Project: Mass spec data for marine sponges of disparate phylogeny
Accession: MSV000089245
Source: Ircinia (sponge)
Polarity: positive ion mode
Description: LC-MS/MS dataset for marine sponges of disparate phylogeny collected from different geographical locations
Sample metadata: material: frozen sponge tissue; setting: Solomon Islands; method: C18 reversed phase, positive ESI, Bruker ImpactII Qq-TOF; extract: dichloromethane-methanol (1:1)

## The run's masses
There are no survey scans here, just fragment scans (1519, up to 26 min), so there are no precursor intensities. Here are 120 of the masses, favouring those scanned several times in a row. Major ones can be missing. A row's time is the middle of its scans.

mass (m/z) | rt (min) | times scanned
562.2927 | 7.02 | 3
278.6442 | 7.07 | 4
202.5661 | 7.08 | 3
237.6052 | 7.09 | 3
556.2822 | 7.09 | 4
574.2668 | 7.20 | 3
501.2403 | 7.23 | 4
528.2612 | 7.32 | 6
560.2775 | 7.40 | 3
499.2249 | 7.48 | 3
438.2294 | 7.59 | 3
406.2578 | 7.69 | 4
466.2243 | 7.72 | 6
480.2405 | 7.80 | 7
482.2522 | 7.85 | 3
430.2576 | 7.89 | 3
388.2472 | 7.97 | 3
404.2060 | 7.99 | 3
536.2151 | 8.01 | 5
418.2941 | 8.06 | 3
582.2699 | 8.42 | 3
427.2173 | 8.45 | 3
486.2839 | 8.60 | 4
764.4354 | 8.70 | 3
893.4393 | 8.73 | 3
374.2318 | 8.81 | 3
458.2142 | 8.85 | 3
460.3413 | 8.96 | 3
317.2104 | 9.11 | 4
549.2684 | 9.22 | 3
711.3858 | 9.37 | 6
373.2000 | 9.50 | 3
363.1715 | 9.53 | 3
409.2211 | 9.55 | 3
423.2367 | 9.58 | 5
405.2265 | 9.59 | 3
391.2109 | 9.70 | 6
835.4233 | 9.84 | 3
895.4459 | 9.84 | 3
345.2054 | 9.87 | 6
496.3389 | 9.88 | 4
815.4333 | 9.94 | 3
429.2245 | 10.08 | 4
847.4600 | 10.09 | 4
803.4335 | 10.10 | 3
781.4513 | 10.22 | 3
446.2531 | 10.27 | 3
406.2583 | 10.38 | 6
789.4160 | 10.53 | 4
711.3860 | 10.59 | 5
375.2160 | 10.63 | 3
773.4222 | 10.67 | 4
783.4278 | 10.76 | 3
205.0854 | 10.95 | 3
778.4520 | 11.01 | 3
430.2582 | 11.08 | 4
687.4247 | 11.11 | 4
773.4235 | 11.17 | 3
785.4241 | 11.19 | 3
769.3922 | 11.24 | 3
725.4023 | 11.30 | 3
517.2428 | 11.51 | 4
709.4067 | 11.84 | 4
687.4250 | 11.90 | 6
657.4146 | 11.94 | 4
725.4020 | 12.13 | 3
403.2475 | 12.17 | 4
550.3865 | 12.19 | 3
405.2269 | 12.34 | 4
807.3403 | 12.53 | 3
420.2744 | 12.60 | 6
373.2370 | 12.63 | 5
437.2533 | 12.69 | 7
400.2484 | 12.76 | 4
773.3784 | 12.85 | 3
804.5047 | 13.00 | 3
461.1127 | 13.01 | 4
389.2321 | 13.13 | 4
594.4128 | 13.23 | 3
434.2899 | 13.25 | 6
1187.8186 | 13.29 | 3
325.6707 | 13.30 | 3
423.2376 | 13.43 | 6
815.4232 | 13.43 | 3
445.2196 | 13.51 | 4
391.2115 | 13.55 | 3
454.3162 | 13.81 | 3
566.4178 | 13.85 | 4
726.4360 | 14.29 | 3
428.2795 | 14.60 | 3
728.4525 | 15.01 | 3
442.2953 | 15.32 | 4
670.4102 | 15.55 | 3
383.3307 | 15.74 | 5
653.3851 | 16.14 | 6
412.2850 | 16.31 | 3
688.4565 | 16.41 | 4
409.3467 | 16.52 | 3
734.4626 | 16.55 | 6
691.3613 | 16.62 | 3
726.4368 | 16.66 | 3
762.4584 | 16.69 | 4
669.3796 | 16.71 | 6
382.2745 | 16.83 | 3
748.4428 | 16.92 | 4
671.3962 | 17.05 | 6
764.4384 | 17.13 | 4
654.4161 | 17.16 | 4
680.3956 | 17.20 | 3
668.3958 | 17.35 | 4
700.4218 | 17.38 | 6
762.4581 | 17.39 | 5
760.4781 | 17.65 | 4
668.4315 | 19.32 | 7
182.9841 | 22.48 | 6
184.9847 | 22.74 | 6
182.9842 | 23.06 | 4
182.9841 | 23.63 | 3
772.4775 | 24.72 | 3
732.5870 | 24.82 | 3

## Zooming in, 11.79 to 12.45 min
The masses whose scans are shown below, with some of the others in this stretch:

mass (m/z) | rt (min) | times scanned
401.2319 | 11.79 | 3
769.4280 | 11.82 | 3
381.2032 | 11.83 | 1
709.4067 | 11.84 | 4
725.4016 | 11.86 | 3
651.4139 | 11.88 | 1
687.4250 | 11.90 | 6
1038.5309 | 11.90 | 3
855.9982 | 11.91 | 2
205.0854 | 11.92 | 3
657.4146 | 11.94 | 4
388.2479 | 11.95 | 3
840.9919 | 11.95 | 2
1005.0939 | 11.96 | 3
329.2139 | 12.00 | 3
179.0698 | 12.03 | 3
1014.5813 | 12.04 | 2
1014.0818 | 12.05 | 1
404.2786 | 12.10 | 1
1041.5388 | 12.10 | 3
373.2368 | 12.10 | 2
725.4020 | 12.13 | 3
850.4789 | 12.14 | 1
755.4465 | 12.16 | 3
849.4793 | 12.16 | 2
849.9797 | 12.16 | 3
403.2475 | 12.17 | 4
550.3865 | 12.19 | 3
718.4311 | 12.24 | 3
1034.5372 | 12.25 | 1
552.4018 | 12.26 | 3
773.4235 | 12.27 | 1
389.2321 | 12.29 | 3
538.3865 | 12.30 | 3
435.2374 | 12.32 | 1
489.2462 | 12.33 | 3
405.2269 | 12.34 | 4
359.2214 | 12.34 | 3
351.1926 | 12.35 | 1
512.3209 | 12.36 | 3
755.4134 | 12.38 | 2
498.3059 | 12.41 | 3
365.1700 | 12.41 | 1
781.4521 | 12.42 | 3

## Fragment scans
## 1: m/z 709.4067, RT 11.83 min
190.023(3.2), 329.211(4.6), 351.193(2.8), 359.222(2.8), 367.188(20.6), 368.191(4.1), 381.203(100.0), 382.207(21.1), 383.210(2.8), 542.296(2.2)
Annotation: Tentative formulas, best first: C38H62O10P+ 0.08.

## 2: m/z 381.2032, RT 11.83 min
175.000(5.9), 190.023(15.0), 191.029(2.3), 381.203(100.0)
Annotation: Best ion formula, uncertain: C22H30NaO4+. Confidence 0.84. Class: Prenol lipids.
Peak formulas, by exact mass: m/z 381.203 precursor; m/z 175.000 C7H4NaO4+

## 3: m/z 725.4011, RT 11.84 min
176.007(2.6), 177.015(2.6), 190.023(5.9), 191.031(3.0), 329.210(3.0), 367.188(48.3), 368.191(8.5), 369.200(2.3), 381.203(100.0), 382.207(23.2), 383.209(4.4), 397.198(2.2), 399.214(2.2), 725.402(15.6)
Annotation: Best ion formula, uncertain: C43H58NaO8+. Another ion of the same compound would help confirm this. Confidence 0.82.

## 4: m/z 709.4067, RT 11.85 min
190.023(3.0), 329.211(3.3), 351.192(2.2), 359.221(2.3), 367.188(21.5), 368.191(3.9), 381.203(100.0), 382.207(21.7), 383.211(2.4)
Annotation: Tentative formulas, best first: C38H62O10P+ 0.11.

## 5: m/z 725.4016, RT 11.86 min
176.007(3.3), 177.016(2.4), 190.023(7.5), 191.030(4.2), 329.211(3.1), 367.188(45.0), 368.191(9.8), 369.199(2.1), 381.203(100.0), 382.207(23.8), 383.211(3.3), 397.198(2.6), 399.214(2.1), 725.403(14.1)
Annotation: Best ion formula, uncertain: C43H58NaO8+. Another ion of the same compound would help confirm this. Confidence 0.81.
Peak formulas, by exact mass: m/z 725.403 precursor; m/z 191.030 C8H8NaO4+

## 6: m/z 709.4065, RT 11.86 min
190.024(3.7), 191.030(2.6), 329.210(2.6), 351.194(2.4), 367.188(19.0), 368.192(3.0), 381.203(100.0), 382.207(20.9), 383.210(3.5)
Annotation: Tentative formulas, best first: C38H62O10P+ 0.12.

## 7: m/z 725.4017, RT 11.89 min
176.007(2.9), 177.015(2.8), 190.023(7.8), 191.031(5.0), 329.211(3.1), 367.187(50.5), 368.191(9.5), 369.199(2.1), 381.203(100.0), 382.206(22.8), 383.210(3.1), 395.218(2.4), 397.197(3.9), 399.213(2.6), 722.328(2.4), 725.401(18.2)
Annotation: Best ion formula, uncertain: C43H58NaO8+. Another ion of the same compound would help confirm this. Confidence 0.85.
Peak formulas, by exact mass: m/z 725.401 precursor; m/z 191.031 C8H8NaO4+

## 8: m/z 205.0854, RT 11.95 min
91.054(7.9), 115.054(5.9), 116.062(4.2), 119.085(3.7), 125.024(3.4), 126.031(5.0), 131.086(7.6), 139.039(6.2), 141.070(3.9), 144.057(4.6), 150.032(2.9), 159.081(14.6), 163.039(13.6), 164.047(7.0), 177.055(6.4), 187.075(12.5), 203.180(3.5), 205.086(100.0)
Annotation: The ion is C12H13O3+. Confidence 1.00.
Peak formulas, by exact mass: m/z 205.086 precursor; m/z 187.075 C12H11O2+ (loss of H2O); m/z 177.055 C10H9O3+ (loss of C2H4); m/z 163.039 C9H7O3+ (loss of C3H6); m/z 159.081 C11H11O+ (loss of CH2O2); m/z 141.070 C11H9+ (loss of CH2O2 + H2O); m/z 139.039 C7H7O3+ (loss of C5H6); m/z 131.086 C10H11+ (loss of C2H2O3); m/z 125.024 C6H5O3+ (loss of C6H8); m/z 119.085 C9H11+ (loss of C3H2O3); m/z 115.054 C9H7+ (loss of C3H6O3); m/z 91.054 C7H7+ (loss of C5H6O3)

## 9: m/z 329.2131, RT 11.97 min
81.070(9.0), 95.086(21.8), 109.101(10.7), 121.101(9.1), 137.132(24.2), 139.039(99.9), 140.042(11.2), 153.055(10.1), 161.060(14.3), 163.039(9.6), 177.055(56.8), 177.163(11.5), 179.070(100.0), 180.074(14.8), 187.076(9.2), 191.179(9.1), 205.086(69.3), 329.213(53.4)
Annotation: Best ion formula, uncertain: C21H29O3+. A better scan would help confirm this. Confidence 0.76.
Peak formulas, by exact mass: m/z 329.213 precursor; m/z 205.086 C12H13O3+ (loss of C9H16); m/z 191.179 C14H23+ (loss of C7H6O3); m/z 187.076 C12H11O2+ (loss of C9H18O); m/z 179.070 C10H11O3+ (loss of C11H18); m/z 177.055 C10H9O3+ (loss of C11H20); m/z 163.039 C9H7O3+ (loss of C12H22); m/z 161.060 C10H9O2+ (loss of C11H20O); m/z 153.055 C8H9O3+ (loss of C13H20); m/z 139.039 C7H7O3+ (loss of C14H22); m/z 121.101 C9H13+; m/z 109.101 C8H13+; m/z 95.086 C7H11+; m/z 81.070 C6H9+

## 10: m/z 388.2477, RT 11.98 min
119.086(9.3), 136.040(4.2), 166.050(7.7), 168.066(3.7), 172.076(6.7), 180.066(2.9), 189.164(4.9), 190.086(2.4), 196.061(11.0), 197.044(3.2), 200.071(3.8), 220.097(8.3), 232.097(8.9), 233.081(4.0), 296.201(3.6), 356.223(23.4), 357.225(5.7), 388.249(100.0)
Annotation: Losses from the precursor: CH4O to 356.223. Tentative formulas, best first: C23H34NO4+ 0.72. Under C23H34NO4+: peaks explained: 356.223 C22H30NO3+, 296.201 C20H26NO+, 233.081 C13H13O4+, 232.097 C13H14NO3+, 220.097 C12H14NO3+, 200.071 C12H10NO2+, 196.061 C9H10NO4+, 190.086 C11H12NO2+, 189.164 C14H21+, 180.066 C9H10NO3+, 172.076 C11H10NO+, 168.066 C8H10NO3+, 166.050 C8H8NO3+, 136.040 C7H6NO2+, 119.086 C9H11+.

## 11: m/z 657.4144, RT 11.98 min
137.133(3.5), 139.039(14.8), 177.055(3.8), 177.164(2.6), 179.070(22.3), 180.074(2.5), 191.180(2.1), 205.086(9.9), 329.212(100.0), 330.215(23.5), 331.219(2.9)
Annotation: The ion is C42H57O6+. Confidence 0.96.
Peak formulas, by exact mass: m/z 329.212 C21H29O3+; m/z 205.086 C12H13O3+; m/z 179.070 C10H11O3+; m/z 139.039 C7H7O3+

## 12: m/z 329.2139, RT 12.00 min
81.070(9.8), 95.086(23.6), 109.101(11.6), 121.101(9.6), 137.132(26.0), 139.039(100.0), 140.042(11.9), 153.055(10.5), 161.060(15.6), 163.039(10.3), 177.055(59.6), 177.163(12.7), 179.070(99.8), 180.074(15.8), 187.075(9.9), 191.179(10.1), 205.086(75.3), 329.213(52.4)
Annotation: Small ions: 121.101 C9H13+, 109.101 C8H13+, 95.086 C7H11+, 81.070 C6H9+.

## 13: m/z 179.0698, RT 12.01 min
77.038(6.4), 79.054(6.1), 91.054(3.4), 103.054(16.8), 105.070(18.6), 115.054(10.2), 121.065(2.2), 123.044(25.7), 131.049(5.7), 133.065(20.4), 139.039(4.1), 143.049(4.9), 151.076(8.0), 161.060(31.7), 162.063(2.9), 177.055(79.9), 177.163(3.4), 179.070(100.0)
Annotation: The ion is C10H11O3+. Confidence 1.00.
Peak formulas, by exact mass: m/z 179.070 precursor; m/z 161.060 C10H9O2+ (loss of H2O); m/z 151.076 C9H11O2+ (loss of CO); m/z 143.049 C10H7O+ (loss of 2 H2O); m/z 139.039 C7H7O3+ (loss of C3H4); m/z 133.065 C9H9O+ (loss of CH2O2); m/z 131.049 C9H7O+ (loss of CH4O2); m/z 123.044 C7H7O2+ (loss of C3H4O); m/z 115.054 C9H7+ (loss of CH2O2 + H2O); m/z 105.070 C8H9+ (loss of C2H2O3); m/z 103.054 C8H7+ (loss of C2H4O3); m/z 91.054 C7H7+ (loss of C3H4O3); m/z 79.054 C6H7+ (loss of C4H4O3); m/z 77.038 C6H5+ (loss of C4H6O3)

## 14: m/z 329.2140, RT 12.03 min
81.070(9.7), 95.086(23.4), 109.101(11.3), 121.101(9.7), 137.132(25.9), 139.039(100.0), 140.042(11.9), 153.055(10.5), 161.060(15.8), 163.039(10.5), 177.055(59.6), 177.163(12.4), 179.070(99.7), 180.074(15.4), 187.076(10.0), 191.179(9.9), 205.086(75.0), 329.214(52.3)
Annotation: Small ions: 121.101 C9H13+, 109.101 C8H13+, 95.086 C7H11+, 81.070 C6H9+.

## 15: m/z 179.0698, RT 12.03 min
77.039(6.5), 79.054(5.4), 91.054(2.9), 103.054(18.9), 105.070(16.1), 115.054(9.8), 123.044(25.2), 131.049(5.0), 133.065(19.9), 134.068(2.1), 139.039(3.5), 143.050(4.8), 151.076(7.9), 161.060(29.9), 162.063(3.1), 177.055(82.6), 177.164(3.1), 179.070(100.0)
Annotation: The ion is C10H11O3+. Confidence 1.00.
Peak formulas, by exact mass: m/z 179.070 precursor; m/z 161.060 C10H9O2+ (loss of H2O); m/z 151.076 C9H11O2+ (loss of CO); m/z 143.050 C10H7O+ (loss of 2 H2O); m/z 139.039 C7H7O3+ (loss of C3H4); m/z 133.065 C9H9O+ (loss of CH2O2); m/z 131.049 C9H7O+ (loss of CH4O2); m/z 123.044 C7H7O2+ (loss of C3H4O); m/z 115.054 C9H7+ (loss of CH2O2 + H2O); m/z 105.070 C8H9+ (loss of C2H2O3); m/z 103.054 C8H7+ (loss of C2H4O3); m/z 79.054 C6H7+ (loss of C4H4O3); m/z 77.039 C6H5+ (loss of C4H6O3)

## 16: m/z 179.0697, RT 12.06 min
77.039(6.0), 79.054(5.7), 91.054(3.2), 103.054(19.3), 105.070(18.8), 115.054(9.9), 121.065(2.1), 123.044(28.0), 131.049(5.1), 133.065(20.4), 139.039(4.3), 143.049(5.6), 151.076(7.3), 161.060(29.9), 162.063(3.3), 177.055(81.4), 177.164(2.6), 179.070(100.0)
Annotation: The ion is C10H11O3+. Confidence 1.00.
Peak formulas, by exact mass: m/z 179.070 precursor; m/z 161.060 C10H9O2+ (loss of H2O); m/z 151.076 C9H11O2+ (loss of CO); m/z 143.049 C10H7O+ (loss of 2 H2O); m/z 139.039 C7H7O3+ (loss of C3H4); m/z 133.065 C9H9O+ (loss of CH2O2); m/z 131.049 C9H7O+ (loss of CH4O2); m/z 123.044 C7H7O2+ (loss of C3H4O); m/z 115.054 C9H7+ (loss of CH2O2 + H2O); m/z 105.070 C8H9+ (loss of C2H2O3); m/z 103.054 C8H7+ (loss of C2H4O3); m/z 79.054 C6H7+ (loss of C4H4O3); m/z 77.039 C6H5+ (loss of C4H6O3)

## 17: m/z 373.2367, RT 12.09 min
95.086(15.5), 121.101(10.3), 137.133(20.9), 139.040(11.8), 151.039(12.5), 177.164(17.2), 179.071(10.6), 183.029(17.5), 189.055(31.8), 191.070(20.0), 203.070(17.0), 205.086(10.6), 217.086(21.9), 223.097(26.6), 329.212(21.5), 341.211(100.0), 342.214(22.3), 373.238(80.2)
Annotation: Losses from the precursor: CH4O to 341.211. Tentative formulas, best first: C23H33O4+ 0.76. Under C23H33O4+: fragments: 341.211 C22H29O3+, 329.212 C21H29O3+, 223.097 C12H15O4+, 217.086 C13H13O3+, 205.086 C12H13O3+, 203.070 C12H11O3+, 191.070 C11H11O3+, 189.055 C11H9O3+, 179.071 C10H11O3+, 151.039 C8H7O3+, 139.040 C7H7O3+, 121.101 C9H13+, 95.086 C7H11+.

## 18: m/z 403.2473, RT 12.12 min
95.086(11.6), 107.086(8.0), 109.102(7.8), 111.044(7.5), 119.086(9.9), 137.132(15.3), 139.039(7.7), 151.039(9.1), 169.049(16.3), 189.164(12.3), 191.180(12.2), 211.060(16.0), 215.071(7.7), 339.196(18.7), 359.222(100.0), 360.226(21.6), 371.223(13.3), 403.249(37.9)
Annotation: Ion C24H35O5+, likely [M+H]+ of C24H34O5; structure open. Confidence 0.83.
Peak formulas, by exact mass: m/z 403.249 precursor; m/z 371.223 C23H31O4+ (loss of CH4O); m/z 359.222 C22H31O4+ (loss of C2H4O); m/z 339.196 C22H27O3+; m/z 215.071 C13H11O3+ (loss of C11H24O2); m/z 211.060 C10H11O5+ (loss of C14H24); m/z 191.180 C14H23+; m/z 189.164 C14H21+; m/z 169.049 C8H9O4+; m/z 151.039 C8H7O3+; m/z 139.039 C7H7O3+; m/z 119.086 C9H11+; m/z 111.044 C6H7O2+; m/z 109.102 C8H13+; m/z 107.086 C8H11+; m/z 95.086 C7H11+

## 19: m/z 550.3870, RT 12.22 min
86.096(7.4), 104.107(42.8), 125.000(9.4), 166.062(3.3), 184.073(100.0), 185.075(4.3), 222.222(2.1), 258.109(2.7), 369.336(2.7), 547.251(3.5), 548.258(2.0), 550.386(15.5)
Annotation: LPC 20:1, C28H56NO7P, [M+H]+; lysophosphatidylcholine by its class-specific fragments.
Peak formulas, by exact mass: m/z 550.386 precursor; m/z 184.073 C5H15NO4P+; m/z 125.000 C2H6O4P+; m/z 104.107 C5H14NO+; m/z 86.096 C5H12N+

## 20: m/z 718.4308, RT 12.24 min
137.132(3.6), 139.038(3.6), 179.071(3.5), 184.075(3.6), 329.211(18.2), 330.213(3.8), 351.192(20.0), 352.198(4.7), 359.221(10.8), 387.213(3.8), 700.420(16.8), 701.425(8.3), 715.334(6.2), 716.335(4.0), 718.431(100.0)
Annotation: Losses from the precursor: H2O to 700.420. Tentative formulas, best first: C43H60NO8+ 0.50; C36H65NO11P+ 0.18.

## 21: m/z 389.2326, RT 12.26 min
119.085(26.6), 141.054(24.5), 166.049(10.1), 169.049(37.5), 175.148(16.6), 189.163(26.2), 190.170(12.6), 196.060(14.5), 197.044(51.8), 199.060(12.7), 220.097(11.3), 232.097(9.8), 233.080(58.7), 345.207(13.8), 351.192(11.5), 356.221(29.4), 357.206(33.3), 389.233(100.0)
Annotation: Ion C23H33O5+, likely [M+H]+ of C23H32O5; structure open. Confidence 0.93.
Peak formulas, by exact mass: m/z 389.233 precursor; m/z 357.206 C22H29O4+ (loss of CH4O); m/z 345.207 C21H29O4+ (loss of C2H4O); m/z 233.080 C13H13O4+ (loss of C10H20O); m/z 199.060 C9H11O5+ (loss of C14H22); m/z 197.044 C9H9O5+ (loss of C14H24); m/z 189.163 C14H21+; m/z 175.148 C13H19+; m/z 169.049 C8H9O4+; m/z 141.054 C7H9O3+; m/z 119.085 C9H11+

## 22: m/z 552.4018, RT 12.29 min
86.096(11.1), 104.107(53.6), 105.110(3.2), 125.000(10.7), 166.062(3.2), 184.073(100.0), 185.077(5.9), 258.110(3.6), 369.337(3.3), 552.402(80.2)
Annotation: LPC 20:0, C28H58NO7P, [M+H]+; lysophosphatidylcholine by its class-specific fragments. Branching and the place of the chain on the backbone are not determined.
Peak formulas, by exact mass: m/z 552.402 precursor; m/z 184.073 C5H15NO4P+; m/z 125.000 C2H6O4P+; m/z 104.107 C5H14NO+; m/z 86.096 C5H12N+

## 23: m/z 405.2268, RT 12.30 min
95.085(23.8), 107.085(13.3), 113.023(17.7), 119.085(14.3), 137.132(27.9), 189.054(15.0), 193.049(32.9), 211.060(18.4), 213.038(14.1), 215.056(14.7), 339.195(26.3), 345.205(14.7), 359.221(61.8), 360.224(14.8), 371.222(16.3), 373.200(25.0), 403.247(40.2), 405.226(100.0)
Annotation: Ion C23H33O6+, likely [M+H]+ of C23H32O6; structure open. Confidence 0.93.
Peak formulas, by exact mass: m/z 405.226 precursor; m/z 373.200 C22H29O5+ (loss of CH4O); m/z 359.221 C22H31O4+ (loss of CH2O2); m/z 345.205 C21H29O4+ (loss of C2H4O2); m/z 339.195 C22H27O3+; m/z 215.056 C9H11O6+ (loss of C14H22); m/z 213.038 C9H9O6+ (loss of C14H24); m/z 211.060 C10H11O5+ (loss of C13H22O); m/z 193.049 C10H9O4+; m/z 189.054 C11H9O3+; m/z 119.085 C9H11+; m/z 113.023 C5H5O3+; m/z 107.085 C8H11+; m/z 95.085 C7H11+

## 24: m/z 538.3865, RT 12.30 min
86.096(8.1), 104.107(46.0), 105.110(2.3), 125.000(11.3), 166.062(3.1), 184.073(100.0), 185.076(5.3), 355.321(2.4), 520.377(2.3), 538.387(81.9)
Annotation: LPC 19:0, C27H56NO7P, [M+H]+; lysophosphatidylcholine by its class-specific fragments. The spectrum gives chain length, not branching or attachment site.
Peak formulas, by exact mass: m/z 538.387 precursor; m/z 184.073 C5H15NO4P+; m/z 125.000 C2H6O4P+; m/z 104.107 C5H14NO+; m/z 86.096 C5H12N+

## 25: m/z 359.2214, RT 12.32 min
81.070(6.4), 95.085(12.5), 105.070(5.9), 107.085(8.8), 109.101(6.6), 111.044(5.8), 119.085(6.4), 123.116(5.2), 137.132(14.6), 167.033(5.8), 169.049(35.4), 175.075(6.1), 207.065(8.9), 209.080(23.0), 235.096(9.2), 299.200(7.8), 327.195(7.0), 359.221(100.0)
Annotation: Ion C22H31O4+, likely [M+H]+ of C22H30O4; structure open. Confidence 0.83.
Peak formulas, by exact mass: m/z 359.221 precursor; m/z 327.195 C21H27O3+ (loss of CH4O); m/z 299.200 C20H27O2+ (loss of C2H4O2); m/z 235.096 C13H15O4+ (loss of C9H16); m/z 209.080 C11H13O4+ (loss of C11H18); m/z 207.065 C11H11O4+ (loss of C11H20); m/z 175.075 C11H11O2+ (loss of C11H20O2); m/z 169.049 C8H9O4+ (loss of C14H22); m/z 167.033 C8H7O4+ (loss of C14H24); m/z 123.116 C9H15+; m/z 119.085 C9H11+; m/z 111.044 C6H7O2+; m/z 109.101 C8H13+; m/z 107.085 C8H11+; m/z 105.070 C8H9+; m/z 95.085 C7H11+; m/z 81.070 C6H9+

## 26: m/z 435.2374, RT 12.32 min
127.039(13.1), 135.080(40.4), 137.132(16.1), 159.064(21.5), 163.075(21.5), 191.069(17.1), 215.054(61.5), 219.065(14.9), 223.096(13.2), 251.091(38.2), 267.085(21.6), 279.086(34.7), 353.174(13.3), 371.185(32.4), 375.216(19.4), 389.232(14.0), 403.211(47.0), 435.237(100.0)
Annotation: Ion C24H35O7+, likely [M+H]+ of C24H34O7; structure open. Confidence 0.79.
Peak formulas, by exact mass: m/z 435.237 precursor; m/z 403.211 C23H31O6+ (loss of CH4O); m/z 389.232 C23H33O5+ (loss of CH2O2); m/z 375.216 C22H31O5+ (loss of C2H4O2); m/z 371.185 C22H27O5+; m/z 353.174 C22H25O4+; m/z 279.086 C14H15O6+ (loss of C10H20O); m/z 267.085 C13H15O6+ (loss of C11H20O); m/z 251.091 C13H15O5+ (loss of C11H20O2); m/z 223.096 C12H15O4+; m/z 219.065 C12H11O4+; m/z 215.054 C9H11O6+; m/z 191.069 C11H11O3+; m/z 163.075 C10H11O2+; m/z 159.064 C7H11O4+; m/z 135.080 C9H11O+; m/z 127.039 C6H7O3+

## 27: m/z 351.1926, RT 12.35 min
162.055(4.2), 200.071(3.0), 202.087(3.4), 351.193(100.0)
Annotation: Best ion formula, uncertain: C18H27N2O5+. Confidence 0.52.
Peak formulas, by exact mass: m/z 351.193 precursor; m/z 202.087 C12H12NO2+ (loss of C6H15NO3); m/z 162.055 C9H8NO2+ (loss of C9H19NO3)

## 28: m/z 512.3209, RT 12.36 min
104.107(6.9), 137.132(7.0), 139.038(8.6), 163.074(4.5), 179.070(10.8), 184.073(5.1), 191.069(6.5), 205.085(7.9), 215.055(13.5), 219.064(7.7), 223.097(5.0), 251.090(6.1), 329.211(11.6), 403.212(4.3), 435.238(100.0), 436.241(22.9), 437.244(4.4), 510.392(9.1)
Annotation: Small ions: 104.107 C5H14NO+.

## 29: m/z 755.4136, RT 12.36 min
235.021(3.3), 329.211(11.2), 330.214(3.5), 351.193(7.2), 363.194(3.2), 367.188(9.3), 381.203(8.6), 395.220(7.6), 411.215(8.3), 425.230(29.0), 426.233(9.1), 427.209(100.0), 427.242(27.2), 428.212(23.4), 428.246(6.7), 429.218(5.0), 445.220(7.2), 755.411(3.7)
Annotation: Tentative formulas, best first: C46H59O9+ 0.20.

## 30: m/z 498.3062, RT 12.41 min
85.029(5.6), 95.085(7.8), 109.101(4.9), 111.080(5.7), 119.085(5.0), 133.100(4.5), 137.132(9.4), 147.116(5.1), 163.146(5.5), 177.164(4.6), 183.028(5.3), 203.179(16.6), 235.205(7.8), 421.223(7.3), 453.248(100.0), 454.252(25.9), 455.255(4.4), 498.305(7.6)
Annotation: Losses from the precursor: C2H7N to 453.248. Tentative formulas, best first: C26H44NO8+ 0.60. Under C26H44NO8+: fragment formulas: 453.248 C24H37O8+, 421.223 C23H33O7+, 235.205 C16H27O+, 203.179 C15H23+, 183.028 C8H7O5+, 147.116 C11H15+, 133.100 C10H13+, 119.085 C9H11+, 111.080 C7H11O+, 109.101 C8H13+, 95.085 C7H11+, 85.029 C4H5O2+.

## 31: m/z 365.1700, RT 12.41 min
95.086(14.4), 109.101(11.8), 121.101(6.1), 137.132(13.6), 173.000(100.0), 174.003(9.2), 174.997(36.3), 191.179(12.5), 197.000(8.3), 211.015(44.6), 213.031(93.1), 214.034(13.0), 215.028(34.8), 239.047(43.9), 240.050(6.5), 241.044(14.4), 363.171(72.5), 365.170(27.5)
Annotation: Small ions: 121.101 C9H13+, 109.101 C8H13+, 95.086 C7H11+.

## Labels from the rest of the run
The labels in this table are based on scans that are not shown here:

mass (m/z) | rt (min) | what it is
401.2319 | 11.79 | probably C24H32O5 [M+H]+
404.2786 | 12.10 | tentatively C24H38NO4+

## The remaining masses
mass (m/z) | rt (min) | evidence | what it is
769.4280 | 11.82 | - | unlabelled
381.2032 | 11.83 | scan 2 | tentatively C22H30NaO4+
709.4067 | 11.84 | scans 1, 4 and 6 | unlabelled
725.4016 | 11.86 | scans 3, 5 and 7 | tentatively C43H58NaO8+
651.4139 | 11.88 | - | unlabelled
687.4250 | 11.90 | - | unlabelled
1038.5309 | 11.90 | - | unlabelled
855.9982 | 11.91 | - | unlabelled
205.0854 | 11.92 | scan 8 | C12H13O3+
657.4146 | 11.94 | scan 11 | C42H57O6+
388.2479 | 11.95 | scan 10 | unlabelled
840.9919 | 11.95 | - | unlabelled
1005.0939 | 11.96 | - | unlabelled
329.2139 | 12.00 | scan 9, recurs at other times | tentatively C21H29O3+ (perhaps background, or a peak's tail)
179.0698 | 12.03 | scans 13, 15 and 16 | C10H11O3+
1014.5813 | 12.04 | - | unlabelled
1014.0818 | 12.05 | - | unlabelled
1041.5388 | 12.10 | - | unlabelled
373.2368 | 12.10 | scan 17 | unlabelled
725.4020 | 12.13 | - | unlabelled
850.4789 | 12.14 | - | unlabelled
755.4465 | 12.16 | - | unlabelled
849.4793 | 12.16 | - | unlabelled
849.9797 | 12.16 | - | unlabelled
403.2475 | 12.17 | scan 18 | probably C24H34O5 [M+H]+
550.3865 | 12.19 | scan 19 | LPC 20:1, C28H56NO7P [M+H]+
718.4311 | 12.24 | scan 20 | unlabelled
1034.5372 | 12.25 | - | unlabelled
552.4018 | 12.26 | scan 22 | LPC 20:0, C28H58NO7P [M+H]+
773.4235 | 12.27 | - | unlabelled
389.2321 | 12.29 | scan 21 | probably C23H32O5 [M+H]+
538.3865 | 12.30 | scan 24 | LPC 19:0, C27H56NO7P [M+H]+
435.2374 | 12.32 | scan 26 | probably C24H34O7 [M+H]+
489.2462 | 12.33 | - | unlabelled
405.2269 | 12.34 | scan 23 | probably C23H32O6 [M+H]+
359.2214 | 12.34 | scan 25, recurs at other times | probably C22H30O4 [M+H]+ (perhaps background, or a peak's tail)
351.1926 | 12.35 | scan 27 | tentatively C18H27N2O5+
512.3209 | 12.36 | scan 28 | unlabelled
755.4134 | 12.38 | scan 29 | unlabelled
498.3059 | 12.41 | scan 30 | unlabelled
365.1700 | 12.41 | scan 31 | unlabelled
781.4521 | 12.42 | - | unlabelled